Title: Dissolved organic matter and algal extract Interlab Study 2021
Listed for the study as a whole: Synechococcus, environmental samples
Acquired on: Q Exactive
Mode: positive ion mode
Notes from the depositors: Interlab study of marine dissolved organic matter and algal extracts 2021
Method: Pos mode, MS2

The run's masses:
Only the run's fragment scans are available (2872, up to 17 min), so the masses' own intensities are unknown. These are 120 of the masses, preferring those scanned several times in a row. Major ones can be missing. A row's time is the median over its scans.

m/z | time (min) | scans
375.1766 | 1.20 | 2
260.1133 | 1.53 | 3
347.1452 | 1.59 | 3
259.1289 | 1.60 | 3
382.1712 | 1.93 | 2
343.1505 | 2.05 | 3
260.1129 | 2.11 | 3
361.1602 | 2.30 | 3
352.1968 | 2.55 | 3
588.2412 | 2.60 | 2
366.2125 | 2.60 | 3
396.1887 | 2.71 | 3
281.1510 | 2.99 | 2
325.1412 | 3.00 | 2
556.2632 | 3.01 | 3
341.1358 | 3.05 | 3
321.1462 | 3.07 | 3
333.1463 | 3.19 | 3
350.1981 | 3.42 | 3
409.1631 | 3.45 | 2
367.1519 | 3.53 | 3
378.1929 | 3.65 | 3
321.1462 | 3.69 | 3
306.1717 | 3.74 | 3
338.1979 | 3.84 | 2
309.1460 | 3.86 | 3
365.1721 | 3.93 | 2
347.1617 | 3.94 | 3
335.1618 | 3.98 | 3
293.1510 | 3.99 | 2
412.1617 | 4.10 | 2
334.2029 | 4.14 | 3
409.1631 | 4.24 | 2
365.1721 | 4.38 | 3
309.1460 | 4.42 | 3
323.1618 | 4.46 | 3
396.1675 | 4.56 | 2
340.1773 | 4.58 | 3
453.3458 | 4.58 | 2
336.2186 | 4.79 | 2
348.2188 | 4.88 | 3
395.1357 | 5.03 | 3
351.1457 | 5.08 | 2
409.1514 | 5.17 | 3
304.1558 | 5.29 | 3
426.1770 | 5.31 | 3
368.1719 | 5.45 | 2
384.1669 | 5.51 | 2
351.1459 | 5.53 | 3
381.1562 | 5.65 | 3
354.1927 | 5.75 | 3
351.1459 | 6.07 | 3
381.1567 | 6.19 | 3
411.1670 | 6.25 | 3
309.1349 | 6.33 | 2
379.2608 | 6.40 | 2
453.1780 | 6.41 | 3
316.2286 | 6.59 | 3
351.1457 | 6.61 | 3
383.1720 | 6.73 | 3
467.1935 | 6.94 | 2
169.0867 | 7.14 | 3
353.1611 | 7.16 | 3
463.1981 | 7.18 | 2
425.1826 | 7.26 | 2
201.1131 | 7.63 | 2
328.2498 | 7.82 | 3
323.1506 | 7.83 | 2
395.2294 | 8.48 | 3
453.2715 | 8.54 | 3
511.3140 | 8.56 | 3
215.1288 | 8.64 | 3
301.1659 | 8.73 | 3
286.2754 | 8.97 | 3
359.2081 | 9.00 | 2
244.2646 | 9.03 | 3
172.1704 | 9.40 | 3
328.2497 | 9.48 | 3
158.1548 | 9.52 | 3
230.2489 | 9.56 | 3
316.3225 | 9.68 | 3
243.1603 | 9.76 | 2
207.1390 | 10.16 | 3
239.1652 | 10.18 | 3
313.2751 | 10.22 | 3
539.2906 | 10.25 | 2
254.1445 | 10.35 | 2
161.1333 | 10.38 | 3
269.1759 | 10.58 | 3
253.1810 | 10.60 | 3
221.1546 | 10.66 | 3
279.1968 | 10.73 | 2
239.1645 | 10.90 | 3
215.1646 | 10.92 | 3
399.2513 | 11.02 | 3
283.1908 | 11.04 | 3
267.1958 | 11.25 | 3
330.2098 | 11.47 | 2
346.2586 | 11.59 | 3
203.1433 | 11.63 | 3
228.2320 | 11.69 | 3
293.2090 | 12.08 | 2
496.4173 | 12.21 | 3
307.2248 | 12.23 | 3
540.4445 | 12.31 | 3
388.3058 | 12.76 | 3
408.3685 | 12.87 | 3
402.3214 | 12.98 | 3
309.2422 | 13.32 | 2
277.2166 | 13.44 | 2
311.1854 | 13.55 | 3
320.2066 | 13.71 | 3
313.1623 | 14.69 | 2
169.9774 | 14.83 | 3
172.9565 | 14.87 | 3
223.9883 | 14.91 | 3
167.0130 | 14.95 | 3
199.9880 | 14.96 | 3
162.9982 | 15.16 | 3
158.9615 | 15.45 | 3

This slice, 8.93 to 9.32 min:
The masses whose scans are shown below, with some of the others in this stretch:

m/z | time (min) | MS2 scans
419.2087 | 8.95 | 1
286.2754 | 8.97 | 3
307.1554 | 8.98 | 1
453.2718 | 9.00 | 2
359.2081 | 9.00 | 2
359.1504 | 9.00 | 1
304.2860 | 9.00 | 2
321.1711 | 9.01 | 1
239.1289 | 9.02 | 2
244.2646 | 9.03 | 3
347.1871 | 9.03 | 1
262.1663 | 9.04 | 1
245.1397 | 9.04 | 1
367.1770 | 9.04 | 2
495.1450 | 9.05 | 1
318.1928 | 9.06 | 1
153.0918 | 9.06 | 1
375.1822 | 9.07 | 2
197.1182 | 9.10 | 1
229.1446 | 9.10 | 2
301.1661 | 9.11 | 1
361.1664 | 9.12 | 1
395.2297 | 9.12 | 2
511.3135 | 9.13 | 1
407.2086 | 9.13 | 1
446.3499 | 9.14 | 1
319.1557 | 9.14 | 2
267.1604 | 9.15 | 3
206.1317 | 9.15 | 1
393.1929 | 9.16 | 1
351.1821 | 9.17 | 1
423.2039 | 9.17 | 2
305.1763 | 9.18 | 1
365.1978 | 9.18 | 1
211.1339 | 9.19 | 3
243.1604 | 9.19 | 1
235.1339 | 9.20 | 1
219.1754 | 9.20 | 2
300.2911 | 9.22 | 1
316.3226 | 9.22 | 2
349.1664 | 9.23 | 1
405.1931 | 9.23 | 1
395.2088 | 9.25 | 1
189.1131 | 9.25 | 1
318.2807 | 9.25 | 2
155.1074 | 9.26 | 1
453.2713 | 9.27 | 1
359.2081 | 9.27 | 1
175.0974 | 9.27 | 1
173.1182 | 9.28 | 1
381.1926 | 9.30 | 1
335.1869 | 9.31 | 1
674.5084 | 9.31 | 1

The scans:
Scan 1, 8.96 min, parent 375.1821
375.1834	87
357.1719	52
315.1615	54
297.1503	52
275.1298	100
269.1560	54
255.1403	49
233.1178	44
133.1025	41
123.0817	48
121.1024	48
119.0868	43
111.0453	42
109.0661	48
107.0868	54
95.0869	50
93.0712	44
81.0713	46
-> The ion is C21H27O6+.
Peaks: 81.0713: C6H9+; 93.0712: C7H9+; 95.0869: C7H11+; 107.0868: C8H11+; 109.0661: C7H9O+; 111.0453: C6H7O2+; 119.0868: C9H11+; 255.1403: C17H19O2+ loss of C4H8O4; 269.1560: C18H21O2+ loss of C3H6O4; 275.1298: C16H19O4+ loss of C5H8O2; 297.1503: C19H21O3+ loss of C2H6O3; 315.1615: C19H23O4+ loss of C2H4O2; 357.1719: C21H25O5+ loss of H2O; 375.1834: C21H27O6+ precursor

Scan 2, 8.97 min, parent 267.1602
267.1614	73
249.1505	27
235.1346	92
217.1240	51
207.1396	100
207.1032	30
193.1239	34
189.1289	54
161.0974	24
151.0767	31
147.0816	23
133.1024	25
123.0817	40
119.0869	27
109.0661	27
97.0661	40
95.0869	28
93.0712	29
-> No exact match. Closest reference: Methyl jasmonate, CCC=CCC1C(=O)CCC1CC(=O)OC ([M+H]+ 225.1485), shifted by +42.0106 (+C2H2O). Formula C15H22O4, [M+H]+. The link is tentative.
Peaks: 93.0712: C7H9+ loss of C8H14O4; 95.0869: C7H11+ loss of C8H12O4; 97.0661: C6H9O+ loss of C9H14O3; 109.0661: C7H9O+ loss of C8H14O3; 119.0869: C9H11+ loss of C6H12O4; 147.0816: C10H11O+ loss of C5H12O3; 151.0767: C9H11O2+ loss of C6H12O2; 161.0974: C11H13O+ loss of C4H10O3; 189.1289: C13H17O+ loss of C2H6O3; 193.1239: C12H17O2+ loss of C3H6O2; 207.1032: C12H15O3+ loss of C3H8O; 207.1396: C13H19O2+ loss of C2H4O2; 217.1240: C14H17O2+; 235.1346: C14H19O3+ loss of CH4O; 249.1505: C15H21O3+ loss of H2O; 267.1614: C15H23O4+ precursor

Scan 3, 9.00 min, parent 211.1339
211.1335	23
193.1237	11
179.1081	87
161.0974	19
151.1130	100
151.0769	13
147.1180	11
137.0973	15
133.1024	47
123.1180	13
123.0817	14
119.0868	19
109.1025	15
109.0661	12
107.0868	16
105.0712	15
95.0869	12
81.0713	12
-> The ion is C12H19O3+.
Peaks: 81.0713: C6H9+ loss of C6H10O3; 95.0869: C7H11+ loss of C5H8O3; 105.0712: C8H9+ loss of C4H10O3; 107.0868: C8H11+ loss of C4H8O3; 109.0661: C7H9O+ loss of C5H10O2; 109.1025: C8H13+ loss of C4H6O3; 119.0868: C9H11+ loss of C3H8O3; 123.1180: C9H15+ loss of C3H4O3; 137.0973: C9H13O+ loss of C3H6O2; 147.1180: C11H15+ loss of CH2O2 + H2O; 151.0769: C9H11O2+ loss of C3H8O; 151.1130: C10H15O+ loss of C2H4O2; 161.0974: C11H13O+; 179.1081: C11H15O2+ loss of CH4O; 193.1237: C12H17O2+ loss of H2O; 211.1335: C12H19O3+ precursor

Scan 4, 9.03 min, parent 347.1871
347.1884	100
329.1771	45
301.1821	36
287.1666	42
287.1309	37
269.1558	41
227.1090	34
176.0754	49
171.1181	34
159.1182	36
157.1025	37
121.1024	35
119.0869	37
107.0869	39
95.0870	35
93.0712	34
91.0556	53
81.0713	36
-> The ion is C20H27O5+.
Peaks: 81.0713: C6H9+; 91.0556: C7H7+; 93.0712: C7H9+; 95.0870: C7H11+; 107.0869: C8H11+; 119.0869: C9H11+; 157.1025: C12H13+ loss of C8H14O5; 159.1182: C12H15+ loss of C8H12O5; 171.1181: C13H15+ loss of C7H12O5; 227.1090: C15H15O2+ loss of C5H12O3; 269.1558: C18H21O2+ loss of C2H6O3; 287.1309: C17H19O4+ loss of C3H8O; 287.1666: C18H23O3+ loss of C2H4O2; 301.1821: C19H25O3+ loss of CH2O2; 329.1771: C20H25O4+ loss of H2O; 347.1884: C20H27O5+ precursor

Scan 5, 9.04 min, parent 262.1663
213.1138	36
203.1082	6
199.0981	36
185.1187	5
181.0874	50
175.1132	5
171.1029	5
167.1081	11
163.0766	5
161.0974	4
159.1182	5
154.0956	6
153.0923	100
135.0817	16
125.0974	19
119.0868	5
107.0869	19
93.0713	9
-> Likely formula C12H20O5 ([M+NH4]+, ion C12H24NO5+).
Peaks: 93.0713: C7H9+; 107.0869: C8H11+; 119.0868: C9H11+; 125.0974: C8H13O+ loss of C4H11NO4; 153.0923: C9H13O2+; 161.0974: C11H13O+; 163.0766: C10H11O2+; 167.1081: C10H15O2+; 171.1029: C9H15O3+ loss of C3H9NO2; 181.0874: C10H13O3+; 185.1187: C10H17O3+ loss of C2H7NO2; 199.0981: C10H15O4+; 213.1138: C11H17O4+
Chance of each structure for C12H20O5 [M+NH4]+: dimethyl 4-oxodecanedioate, COC(=O)CCCCCC(=O)CCC(=O)OC: 42%; dimethyl 5-oxodecanedioate, COC(=O)CCCCC(=O)CCCC(=O)OC: 4%; not listed: 54%

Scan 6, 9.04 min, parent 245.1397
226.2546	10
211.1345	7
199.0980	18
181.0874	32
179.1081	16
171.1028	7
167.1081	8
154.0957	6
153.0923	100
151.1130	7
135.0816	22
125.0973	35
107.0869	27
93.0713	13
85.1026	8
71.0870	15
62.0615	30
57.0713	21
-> Appears at about the same time as scan 5, and together they fit one molecule, C12H20O5, as [M+NH4]+ there and [M+H]+ here. The ion is then C12H21O5+.
Peaks: 57.0713: C4H9+ loss of C8H12O5; 71.0870: C5H11+ loss of C7H10O5; 85.1026: C6H13+ loss of C6H8O5; 93.0713: C7H9+ loss of C5H12O5; 107.0869: C8H11+ loss of C4H10O5; 125.0973: C8H13O+ loss of C4H8O4; 151.1130: C10H15O+ loss of C2H6O4; 153.0923: C9H13O2+ loss of C3H8O3; 167.1081: C10H15O2+ loss of C2H6O3; 171.1028: C9H15O3+ loss of C3H6O2; 179.1081: C11H15O2+; 181.0874: C10H13O3+; 199.0980: C10H15O4+ loss of C2H6O

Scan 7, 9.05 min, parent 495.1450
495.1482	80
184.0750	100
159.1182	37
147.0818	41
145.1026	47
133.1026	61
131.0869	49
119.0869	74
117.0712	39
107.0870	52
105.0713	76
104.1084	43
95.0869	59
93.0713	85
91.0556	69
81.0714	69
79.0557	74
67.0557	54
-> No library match. No confident formula. Fragments with one fitting formula: 159.1182 C12H15+, 131.0869 C10H11+, 119.0869 C9H11+, 117.0712 C9H9+, 107.0870 C8H11+, 105.0713 C8H9+, 104.1084 C5H14NO+, 95.0869 C7H11+, 91.0556 C7H7+. Possible markers: 104.1084 (choline), 91.0556 (benzyl or tropylium).

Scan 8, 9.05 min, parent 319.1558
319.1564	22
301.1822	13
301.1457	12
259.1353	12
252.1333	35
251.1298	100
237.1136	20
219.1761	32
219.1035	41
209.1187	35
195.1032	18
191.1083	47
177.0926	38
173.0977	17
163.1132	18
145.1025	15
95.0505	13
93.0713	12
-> The ion is C18H23O5+.
Peaks: 93.0713: C7H9+; 95.0505: C6H7O+; 163.1132: C11H15O+ loss of C7H8O4; 173.0977: C12H13O+ loss of C6H10O4; 177.0926: C11H13O2+ loss of C7H10O3; 191.1083: C12H15O2+ loss of C6H8O3; 195.1032: C11H15O3+ loss of C7H8O2; 209.1187: C12H17O3+ loss of C6H6O2; 219.1035: C13H15O3+ loss of C5H8O2; 219.1761: C15H23O+ loss of C3O4; 237.1136: C13H17O4+ loss of C5H6O; 251.1298: C14H19O4+ loss of C4H4O; 259.1353: C16H19O3+ loss of C2H4O2; 301.1457: C18H21O4+ loss of H2O; 319.1564: C18H23O5+ precursor

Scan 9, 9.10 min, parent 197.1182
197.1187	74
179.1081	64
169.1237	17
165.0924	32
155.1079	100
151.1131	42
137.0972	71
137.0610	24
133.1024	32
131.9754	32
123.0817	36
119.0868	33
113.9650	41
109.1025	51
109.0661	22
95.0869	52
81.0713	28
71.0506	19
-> The ion is C11H17O3+.
Peaks: 71.0506: C4H7O+ loss of C7H10O2; 81.0713: C6H9+ loss of C5H8O3; 95.0869: C7H11+ loss of C4H6O3; 109.0661: C7H9O+ loss of C4H8O2; 109.1025: C8H13+ loss of C3H4O3; 119.0868: C9H11+ loss of C2H6O3; 137.0610: C8H9O2+ loss of C3H8O; 137.0972: C9H13O+ loss of C2H4O2; 151.1131: C10H15O+ loss of CH2O2; 155.1079: C9H15O2+ loss of C2H2O; 165.0924: C10H13O2+ loss of CH4O; 169.1237: C10H17O2+ loss of CO; 179.1081: C11H15O2+ loss of H2O; 197.1187: C11H17O3+ precursor

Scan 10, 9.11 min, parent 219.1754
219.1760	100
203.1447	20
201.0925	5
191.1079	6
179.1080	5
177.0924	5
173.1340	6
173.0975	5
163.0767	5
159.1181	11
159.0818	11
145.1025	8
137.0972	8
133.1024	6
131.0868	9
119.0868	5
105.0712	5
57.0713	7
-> The ion is C15H23O+.
Peaks: 57.0713: C4H9+ loss of C11H14O; 105.0712: C8H9+ loss of C7H14O; 119.0868: C9H11+ loss of C6H12O; 131.0868: C10H11+ loss of C5H12O; 137.0972: C9H13O+ loss of C6H10; 159.1181: C12H15+ loss of C3H8O; 173.1340: C13H17+ loss of C2H6O; 203.1447: C14H19O+ loss of CH4; 219.1760: C15H23O+ precursor

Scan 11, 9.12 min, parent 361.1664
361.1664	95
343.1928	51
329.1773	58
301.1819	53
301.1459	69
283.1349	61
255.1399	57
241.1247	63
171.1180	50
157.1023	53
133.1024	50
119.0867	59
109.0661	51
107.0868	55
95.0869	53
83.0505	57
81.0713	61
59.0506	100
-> The ion is C20H25O6+.
Peaks: 59.0506: C3H7O+; 81.0713: C6H9+; 83.0505: C5H7O+; 95.0869: C7H11+; 107.0868: C8H11+; 109.0661: C7H9O+; 119.0867: C9H11+; 157.1023: C12H13+; 171.1180: C13H15+ loss of C7H10O6; 241.1247: C16H17O2+ loss of C4H8O4; 255.1399: C17H19O2+ loss of C3H6O4; 283.1349: C18H19O3+ loss of C2H6O3; 301.1459: C18H21O4+ loss of C2H4O2; 361.1664: C20H25O6+ precursor

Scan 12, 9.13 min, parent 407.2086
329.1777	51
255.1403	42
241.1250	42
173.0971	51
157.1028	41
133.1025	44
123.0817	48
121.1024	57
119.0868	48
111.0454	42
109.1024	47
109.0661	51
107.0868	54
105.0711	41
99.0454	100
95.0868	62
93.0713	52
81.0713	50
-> Likely formula C22H30O7 ([M+H]+, ion C22H31O7+).
Peaks: 81.0713: C6H9+; 93.0713: C7H9+; 95.0868: C7H11+; 99.0454: C5H7O2+; 105.0711: C8H9+; 107.0868: C8H11+; 109.0661: C7H9O+; 109.1024: C8H13+; 111.0454: C6H7O2+; 119.0868: C9H11+; 157.1028: C12H13+; 173.0971: C12H13O+; 241.1250: C16H17O2+ loss of C6H14O5; 255.1403: C17H19O2+ loss of C5H12O5; 329.1777: C20H25O4+ loss of C2H6O3

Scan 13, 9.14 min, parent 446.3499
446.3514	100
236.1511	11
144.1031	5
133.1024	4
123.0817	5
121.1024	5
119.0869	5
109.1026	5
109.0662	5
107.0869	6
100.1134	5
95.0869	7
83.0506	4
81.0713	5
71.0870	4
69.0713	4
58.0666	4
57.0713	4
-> lyso-DGTS or lyso-DGTA betaine lipid; LDGTS 14:0; C24H47NO6; [M+H]+.
Peaks: 57.0713: C4H9+; 58.0666: C3H8N+; 69.0713: C5H9+; 71.0870: C5H11+; 81.0713: C6H9+; 83.0506: C5H7O+; 95.0869: C7H11+; 100.1134: C6H14N+; 107.0869: C8H11+; 109.0662: C7H9O+; 109.1026: C8H13+; 119.0869: C9H11+; 144.1031: C7H14NO2+; 236.1511: C10H22NO5+; 446.3514: C24H48NO6+ precursor

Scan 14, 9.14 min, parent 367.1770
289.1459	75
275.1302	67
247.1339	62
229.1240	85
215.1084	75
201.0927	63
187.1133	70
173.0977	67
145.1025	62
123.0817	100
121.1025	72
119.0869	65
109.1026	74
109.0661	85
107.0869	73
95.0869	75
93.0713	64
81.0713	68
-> The ion is C19H27O7+.
Peaks: 81.0713: C6H9+; 93.0713: C7H9+; 95.0869: C7H11+; 107.0869: C8H11+; 109.0661: C7H9O+; 109.1026: C8H13+; 119.0869: C9H11+; 173.0977: C12H13O+ loss of C7H14O6; 187.1133: C13H15O+ loss of C6H12O6; 201.0927: C13H13O2+ loss of C6H14O5; 215.1084: C14H15O2+ loss of C5H12O5; 229.1240: C15H17O2+ loss of C4H10O5; 275.1302: C16H19O4+ loss of C3H8O3; 289.1459: C17H21O4+ loss of C2H6O3

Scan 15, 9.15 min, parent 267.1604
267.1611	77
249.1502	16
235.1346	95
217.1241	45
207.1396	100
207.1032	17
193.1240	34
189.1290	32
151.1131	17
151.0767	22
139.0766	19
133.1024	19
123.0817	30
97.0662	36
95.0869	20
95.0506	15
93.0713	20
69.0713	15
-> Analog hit: Methyl jasmonate | CCC=CCC1C(=O)CCC1CC(=O)OC | [M+H]+ | delta +42.0106 | +C2H2O. Likely C15H22O4, observed as [M+H]+. Treat the relationship as a lead only.
Peaks: 69.0713: C5H9+ loss of C10H14O4; 93.0713: C7H9+ loss of C8H14O4; 95.0506: C6H7O+ loss of C9H16O3; 95.0869: C7H11+ loss of C8H12O4; 97.0662: C6H9O+ loss of C9H14O3; 139.0766: C8H11O2+ loss of C7H12O2; 151.0767: C9H11O2+ loss of C6H12O2; 151.1131: C10H15O+ loss of C5H8O3; 189.1290: C13H17O+ loss of C2H6O3; 193.1240: C12H17O2+ loss of C3H6O2; 207.1032: C12H15O3+ loss of C3H8O; 207.1396: C13H19O2+ loss of C2H4O2; 217.1241: C14H17O2+; 235.1346: C14H19O3+ loss of CH4O; 249.1502: C15H21O3+ loss of H2O; 267.1611: C15H23O4+ precursor

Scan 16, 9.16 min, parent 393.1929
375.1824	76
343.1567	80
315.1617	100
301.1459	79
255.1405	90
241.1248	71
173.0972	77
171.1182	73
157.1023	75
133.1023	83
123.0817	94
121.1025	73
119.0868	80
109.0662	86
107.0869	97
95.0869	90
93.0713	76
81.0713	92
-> Likely formula C21H28O7 ([M+H]+, ion C21H29O7+).
Peaks: 81.0713: C6H9+; 93.0713: C7H9+; 95.0869: C7H11+; 107.0869: C8H11+; 109.0662: C7H9O+; 119.0868: C9H11+; 157.1023: C12H13+; 171.1182: C13H15+; 173.0972: C12H13O+; 241.1248: C16H17O2+ loss of C5H12O5; 255.1405: C17H19O2+ loss of C4H10O5; 301.1459: C18H21O4+ loss of C3H8O3; 315.1617: C19H23O4+ loss of C2H6O3; 343.1567: C20H23O5+; 375.1824: C21H27O6+ loss of H2O

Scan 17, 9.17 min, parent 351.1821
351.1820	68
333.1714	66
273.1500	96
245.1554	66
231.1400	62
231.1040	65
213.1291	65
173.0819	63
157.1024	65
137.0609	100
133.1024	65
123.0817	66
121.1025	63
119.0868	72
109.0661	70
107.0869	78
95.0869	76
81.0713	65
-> Likely formula C19H26O6 ([M+H]+, ion C19H27O6+).
Peaks: 81.0713: C6H9+; 95.0869: C7H11+; 107.0869: C8H11+; 109.0661: C7H9O+; 119.0868: C9H11+; 137.0609: C8H9O2+; 157.1024: C12H13+ loss of C7H14O6; 173.0819: C8H13O4+ loss of C11H14O2; 213.1291: C15H17O+ loss of C4H10O5; 231.1040: C14H15O3+ loss of C5H12O3; 231.1400: C15H19O2+ loss of C4H8O4; 245.1554: C16H21O2+ loss of C3H6O4; 273.1500: C17H21O3+ loss of C2H6O3; 351.1820: C19H27O6+ precursor

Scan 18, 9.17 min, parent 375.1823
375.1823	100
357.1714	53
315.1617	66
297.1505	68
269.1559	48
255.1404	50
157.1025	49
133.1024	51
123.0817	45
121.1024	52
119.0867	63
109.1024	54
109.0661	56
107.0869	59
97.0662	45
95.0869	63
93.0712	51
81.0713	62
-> The ion is C21H27O6+.
Peaks: 81.0713: C6H9+; 93.0712: C7H9+; 95.0869: C7H11+; 97.0662: C6H9O+; 107.0869: C8H11+; 109.0661: C7H9O+; 109.1024: C8H13+; 119.0867: C9H11+; 157.1025: C12H13+; 255.1404: C17H19O2+ loss of C4H8O4; 269.1559: C18H21O2+ loss of C3H6O4; 297.1505: C19H21O3+ loss of C2H6O3; 315.1617: C19H23O4+ loss of C2H4O2; 375.1823: C21H27O6+ precursor

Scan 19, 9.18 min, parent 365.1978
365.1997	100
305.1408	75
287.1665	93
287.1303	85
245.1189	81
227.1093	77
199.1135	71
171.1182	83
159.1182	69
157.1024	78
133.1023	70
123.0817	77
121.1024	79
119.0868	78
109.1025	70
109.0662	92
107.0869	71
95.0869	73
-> Likely formula C20H28O6 ([M+H]+, ion C20H29O6+).
Peaks: 95.0869: C7H11+; 107.0869: C8H11+; 109.0662: C7H9O+; 109.1025: C8H13+; 119.0868: C9H11+; 157.1024: C12H13+; 159.1182: C12H15+; 171.1182: C13H15+ loss of C7H14O6; 199.1135: C14H15O+ loss of C6H14O5; 245.1189: C15H17O3+ loss of C5H12O3; 287.1303: C17H19O4+; 287.1665: C18H23O3+ loss of C2H6O3; 305.1408: C17H21O5+ loss of C3H8O; 365.1997: C20H29O6+ precursor

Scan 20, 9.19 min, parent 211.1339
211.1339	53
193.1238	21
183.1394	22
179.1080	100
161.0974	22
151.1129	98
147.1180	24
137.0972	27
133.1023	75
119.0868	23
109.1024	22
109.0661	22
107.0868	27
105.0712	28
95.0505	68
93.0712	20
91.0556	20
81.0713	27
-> The ion is C12H19O3+.
Peaks: 81.0713: C6H9+ loss of C6H10O3; 91.0556: C7H7+ loss of C5H12O3; 93.0712: C7H9+ loss of C5H10O3; 95.0505: C6H7O+ loss of C6H12O2; 105.0712: C8H9+ loss of C4H10O3; 107.0868: C8H11+ loss of C4H8O3; 109.0661: C7H9O+ loss of C5H10O2; 109.1024: C8H13+ loss of C4H6O3; 119.0868: C9H11+ loss of C3H8O3; 137.0972: C9H13O+ loss of C3H6O2; 147.1180: C11H15+ loss of CH2O2 + H2O; 151.1129: C10H15O+ loss of C2H4O2; 161.0974: C11H13O+; 179.1080: C11H15O2+ loss of CH4O; 183.1394: C11H19O2+ loss of CO; 193.1238: C12H17O2+ loss of H2O; 211.1339: C12H19O3+ precursor

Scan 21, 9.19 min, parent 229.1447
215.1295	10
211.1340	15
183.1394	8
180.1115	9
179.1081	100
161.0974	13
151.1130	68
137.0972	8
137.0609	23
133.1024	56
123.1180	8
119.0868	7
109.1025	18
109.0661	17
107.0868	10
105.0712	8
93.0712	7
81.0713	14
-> Likely formula C12H20O4 ([M+H]+, ion C12H21O4+).
Peaks: 81.0713: C6H9+ loss of C6H12O4; 93.0712: C7H9+ loss of C5H12O4; 105.0712: C8H9+; 107.0868: C8H11+ loss of C4H10O4; 109.0661: C7H9O+ loss of C5H12O3; 109.1025: C8H13+ loss of C4H8O4; 119.0868: C9H11+; 123.1180: C9H15+ loss of C3H6O4; 137.0972: C9H13O+ loss of C3H8O3; 151.1130: C10H15O+ loss of C2H6O3; 161.0974: C11H13O+; 179.1081: C11H15O2+; 183.1394: C11H19O2+ loss of CH2O2; 211.1340: C12H19O3+ loss of H2O; 215.1295: C11H19O4+ loss of CH2

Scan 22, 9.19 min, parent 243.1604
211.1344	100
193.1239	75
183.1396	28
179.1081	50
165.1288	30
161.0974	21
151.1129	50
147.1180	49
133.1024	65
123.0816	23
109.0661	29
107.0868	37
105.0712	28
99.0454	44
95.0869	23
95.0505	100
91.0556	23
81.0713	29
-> The ion is C13H23O4+.
Peaks: 81.0713: C6H9+ loss of C7H14O4; 91.0556: C7H7+; 95.0505: C6H7O+ loss of C7H16O3; 95.0869: C7H11+ loss of C6H12O4; 99.0454: C5H7O2+ loss of C8H16O2; 105.0712: C8H9+; 107.0868: C8H11+ loss of C5H12O4; 109.0661: C7H9O+ loss of C6H14O3; 147.1180: C11H15+; 151.1129: C10H15O+ loss of C3H8O3; 161.0974: C11H13O+; 165.1288: C11H17O+ loss of C2H6O3; 179.1081: C11H15O2+; 183.1396: C11H19O2+ loss of C2H4O2; 193.1239: C12H17O2+; 211.1344: C12H19O3+ loss of CH4O

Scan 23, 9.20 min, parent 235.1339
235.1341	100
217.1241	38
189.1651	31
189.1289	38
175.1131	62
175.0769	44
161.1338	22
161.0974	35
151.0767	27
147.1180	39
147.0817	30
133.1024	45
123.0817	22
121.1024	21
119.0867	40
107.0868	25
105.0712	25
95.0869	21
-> The ion is C14H19O3+.
Peaks: 95.0869: C7H11+ loss of C7H8O3; 105.0712: C8H9+ loss of C6H10O3; 107.0868: C8H11+ loss of C6H8O3; 119.0867: C9H11+ loss of C5H8O3; 147.0817: C10H11O+ loss of C4H8O2; 147.1180: C11H15+ loss of C3H4O3; 151.0767: C9H11O2+ loss of C5H8O; 161.0974: C11H13O+ loss of C3H6O2; 161.1338: C12H17+ loss of C2H2O3; 175.0769: C11H11O2+ loss of C3H8O; 175.1131: C12H15O+ loss of C2H4O2; 189.1289: C13H17O+ loss of CH2O2; 217.1241: C14H17O2+ loss of H2O; 235.1341: C14H19O3+ precursor

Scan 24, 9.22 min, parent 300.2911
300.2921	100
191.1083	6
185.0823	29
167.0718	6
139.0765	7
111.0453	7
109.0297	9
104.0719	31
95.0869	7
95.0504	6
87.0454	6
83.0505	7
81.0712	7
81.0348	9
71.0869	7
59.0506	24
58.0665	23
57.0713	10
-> The ion is C18H38NO2+.
Peaks: 57.0713: C4H9+; 58.0665: C3H8N+; 59.0506: C3H7O+; 71.0869: C5H11+; 81.0348: C5H5O+; 81.0712: C6H9+; 83.0505: C5H7O+; 87.0454: C4H7O2+; 95.0504: C6H7O+; 95.0869: C7H11+; 104.0719: C4H10NO2+ loss of C14H28; 300.2921: C18H38NO2+ precursor

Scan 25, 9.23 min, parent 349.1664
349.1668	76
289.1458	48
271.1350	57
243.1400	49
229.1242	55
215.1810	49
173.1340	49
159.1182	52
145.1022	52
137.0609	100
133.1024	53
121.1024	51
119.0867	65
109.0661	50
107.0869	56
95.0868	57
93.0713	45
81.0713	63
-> The ion is C19H25O6+.
Peaks: 81.0713: C6H9+; 93.0713: C7H9+; 95.0868: C7H11+; 107.0869: C8H11+; 109.0661: C7H9O+; 119.0867: C9H11+; 137.0609: C8H9O2+; 159.1182: C12H15+ loss of C7H10O6; 173.1340: C13H17+ loss of C6H8O6; 215.1810: C16H23+ loss of C3H2O6; 229.1242: C15H17O2+ loss of C4H8O4; 243.1400: C16H19O2+ loss of C3H6O4; 271.1350: C17H19O3+ loss of C2H6O3; 289.1458: C17H21O4+ loss of C2H4O2; 349.1668: C19H25O6+ precursor

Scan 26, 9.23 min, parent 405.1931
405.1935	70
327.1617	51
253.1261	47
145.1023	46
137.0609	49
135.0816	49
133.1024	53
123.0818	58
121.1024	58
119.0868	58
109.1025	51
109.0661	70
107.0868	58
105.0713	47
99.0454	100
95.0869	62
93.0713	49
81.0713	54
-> The ion is C22H29O7+.
Peaks: 81.0713: C6H9+; 93.0713: C7H9+; 95.0869: C7H11+; 99.0454: C5H7O2+; 105.0713: C8H9+; 107.0868: C8H11+; 109.0661: C7H9O+; 109.1025: C8H13+; 119.0868: C9H11+; 137.0609: C8H9O2+; 327.1617: C20H23O4+ loss of C2H6O3; 405.1935: C22H29O7+ precursor

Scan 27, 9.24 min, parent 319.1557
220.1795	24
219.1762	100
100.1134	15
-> The ion is C18H23O5+.
Peaks: 219.1762: C15H23O+ loss of C3O4

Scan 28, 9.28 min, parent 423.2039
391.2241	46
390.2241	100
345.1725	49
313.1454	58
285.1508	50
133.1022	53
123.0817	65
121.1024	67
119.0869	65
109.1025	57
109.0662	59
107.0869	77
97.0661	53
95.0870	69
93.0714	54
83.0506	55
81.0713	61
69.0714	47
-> Likely formula C22H30O8 ([M+H]+, ion C22H31O8+).
Peaks: 69.0714: C5H9+; 81.0713: C6H9+; 83.0506: C5H7O+; 93.0714: C7H9+; 95.0870: C7H11+; 97.0661: C6H9O+; 107.0869: C8H11+; 109.0662: C7H9O+; 109.1025: C8H13+; 119.0869: C9H11+; 285.1508: C18H21O3+ loss of C4H10O5; 313.1454: C19H21O4+; 345.1725: C20H25O5+ loss of C2H6O3

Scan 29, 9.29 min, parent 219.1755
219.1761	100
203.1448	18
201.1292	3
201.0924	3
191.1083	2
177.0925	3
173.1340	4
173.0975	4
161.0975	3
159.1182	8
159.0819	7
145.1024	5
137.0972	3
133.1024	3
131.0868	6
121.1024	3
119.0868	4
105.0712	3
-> The ion is C15H23O+.
Peaks: 105.0712: C8H9+ loss of C7H14O; 119.0868: C9H11+ loss of C6H12O; 131.0868: C10H11+ loss of C5H12O; 137.0972: C9H13O+ loss of C6H10; 159.1182: C12H15+ loss of C3H8O; 161.0975: C11H13O+ loss of C4H10; 173.1340: C13H17+ loss of C2H6O; 203.1448: C14H19O+ loss of CH4; 219.1761: C15H23O+ precursor

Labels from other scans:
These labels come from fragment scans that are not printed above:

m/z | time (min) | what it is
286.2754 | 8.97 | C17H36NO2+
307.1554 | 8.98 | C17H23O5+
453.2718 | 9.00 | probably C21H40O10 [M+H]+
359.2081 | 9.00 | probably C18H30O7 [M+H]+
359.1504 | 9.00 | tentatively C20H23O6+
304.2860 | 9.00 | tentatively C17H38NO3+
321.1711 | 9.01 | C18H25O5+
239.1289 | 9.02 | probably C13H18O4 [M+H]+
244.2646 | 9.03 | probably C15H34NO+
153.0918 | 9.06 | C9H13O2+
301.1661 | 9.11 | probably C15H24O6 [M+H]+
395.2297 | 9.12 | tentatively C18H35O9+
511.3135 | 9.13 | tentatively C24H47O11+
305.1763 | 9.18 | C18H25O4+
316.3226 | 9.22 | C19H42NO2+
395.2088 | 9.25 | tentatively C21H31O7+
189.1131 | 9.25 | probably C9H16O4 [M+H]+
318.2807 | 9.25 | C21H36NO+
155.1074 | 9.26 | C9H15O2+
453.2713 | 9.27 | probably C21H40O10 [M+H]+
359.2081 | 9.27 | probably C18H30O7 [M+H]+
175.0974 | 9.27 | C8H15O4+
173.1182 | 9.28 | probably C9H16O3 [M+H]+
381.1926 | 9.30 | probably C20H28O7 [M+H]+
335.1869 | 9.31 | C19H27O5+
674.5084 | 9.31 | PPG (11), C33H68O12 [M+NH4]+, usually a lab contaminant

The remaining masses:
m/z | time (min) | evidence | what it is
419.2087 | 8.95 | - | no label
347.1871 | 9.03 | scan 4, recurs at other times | C20H27O5+ (perhaps background, or a peak's tail)
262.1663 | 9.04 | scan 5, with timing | probably [M+NH4]+ of the molecule that gives 245.1397 (C12H20O5)
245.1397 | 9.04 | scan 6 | probably C12H20O5 [M+H]+
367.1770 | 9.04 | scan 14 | C19H27O7+
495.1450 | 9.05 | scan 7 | no label
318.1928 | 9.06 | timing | probably [M+NH4]+ of the molecule that gives 301.1661 (C15H24O6)
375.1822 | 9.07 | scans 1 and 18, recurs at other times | C21H27O6+ (perhaps background, or a peak's tail)
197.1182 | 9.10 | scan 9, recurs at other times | C11H17O3+ (perhaps background, or a peak's tail)
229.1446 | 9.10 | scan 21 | probably C12H20O4 [M+H]+
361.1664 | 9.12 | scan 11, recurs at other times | C20H25O6+ (perhaps background, or a peak's tail)
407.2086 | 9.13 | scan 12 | probably C22H30O7 [M+H]+
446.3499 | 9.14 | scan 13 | LDGTS 14:0, C24H47NO6 [M+H]+
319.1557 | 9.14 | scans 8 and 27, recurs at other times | C18H23O5+ (perhaps background, or a peak's tail)
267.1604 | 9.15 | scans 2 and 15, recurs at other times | probably C15H22O4 [M+H]+ (perhaps background, or a peak's tail)
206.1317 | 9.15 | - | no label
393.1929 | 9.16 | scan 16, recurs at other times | probably C21H28O7 [M+H]+ (perhaps background, or a peak's tail)
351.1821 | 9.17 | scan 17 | probably C19H26O6 [M+H]+
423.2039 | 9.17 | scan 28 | probably C22H30O8 [M+H]+
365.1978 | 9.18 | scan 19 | probably C20H28O6 [M+H]+
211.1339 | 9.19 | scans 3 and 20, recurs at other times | C12H19O3+ (perhaps background, or a peak's tail)
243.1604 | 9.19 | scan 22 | C13H23O4+
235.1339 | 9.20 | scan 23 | C14H19O3+
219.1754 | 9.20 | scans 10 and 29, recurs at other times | C15H23O+ (perhaps background, or a peak's tail)
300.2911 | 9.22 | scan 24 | C18H38NO2+
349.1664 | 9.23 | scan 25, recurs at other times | C19H25O6+ (perhaps background, or a peak's tail)
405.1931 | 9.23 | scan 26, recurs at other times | C22H29O7+ (perhaps background, or a peak's tail)

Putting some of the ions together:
- At 9.04 min, 2 masses probably come from one molecule, C12H20O5: 245.1397 [M+H]+ and 262.1663 [M+NH4]+.
- At 9.11 min, 2 masses probably come from one molecule, C15H24O6: 301.1661 [M+H]+ and 318.1928 [M+NH4]+.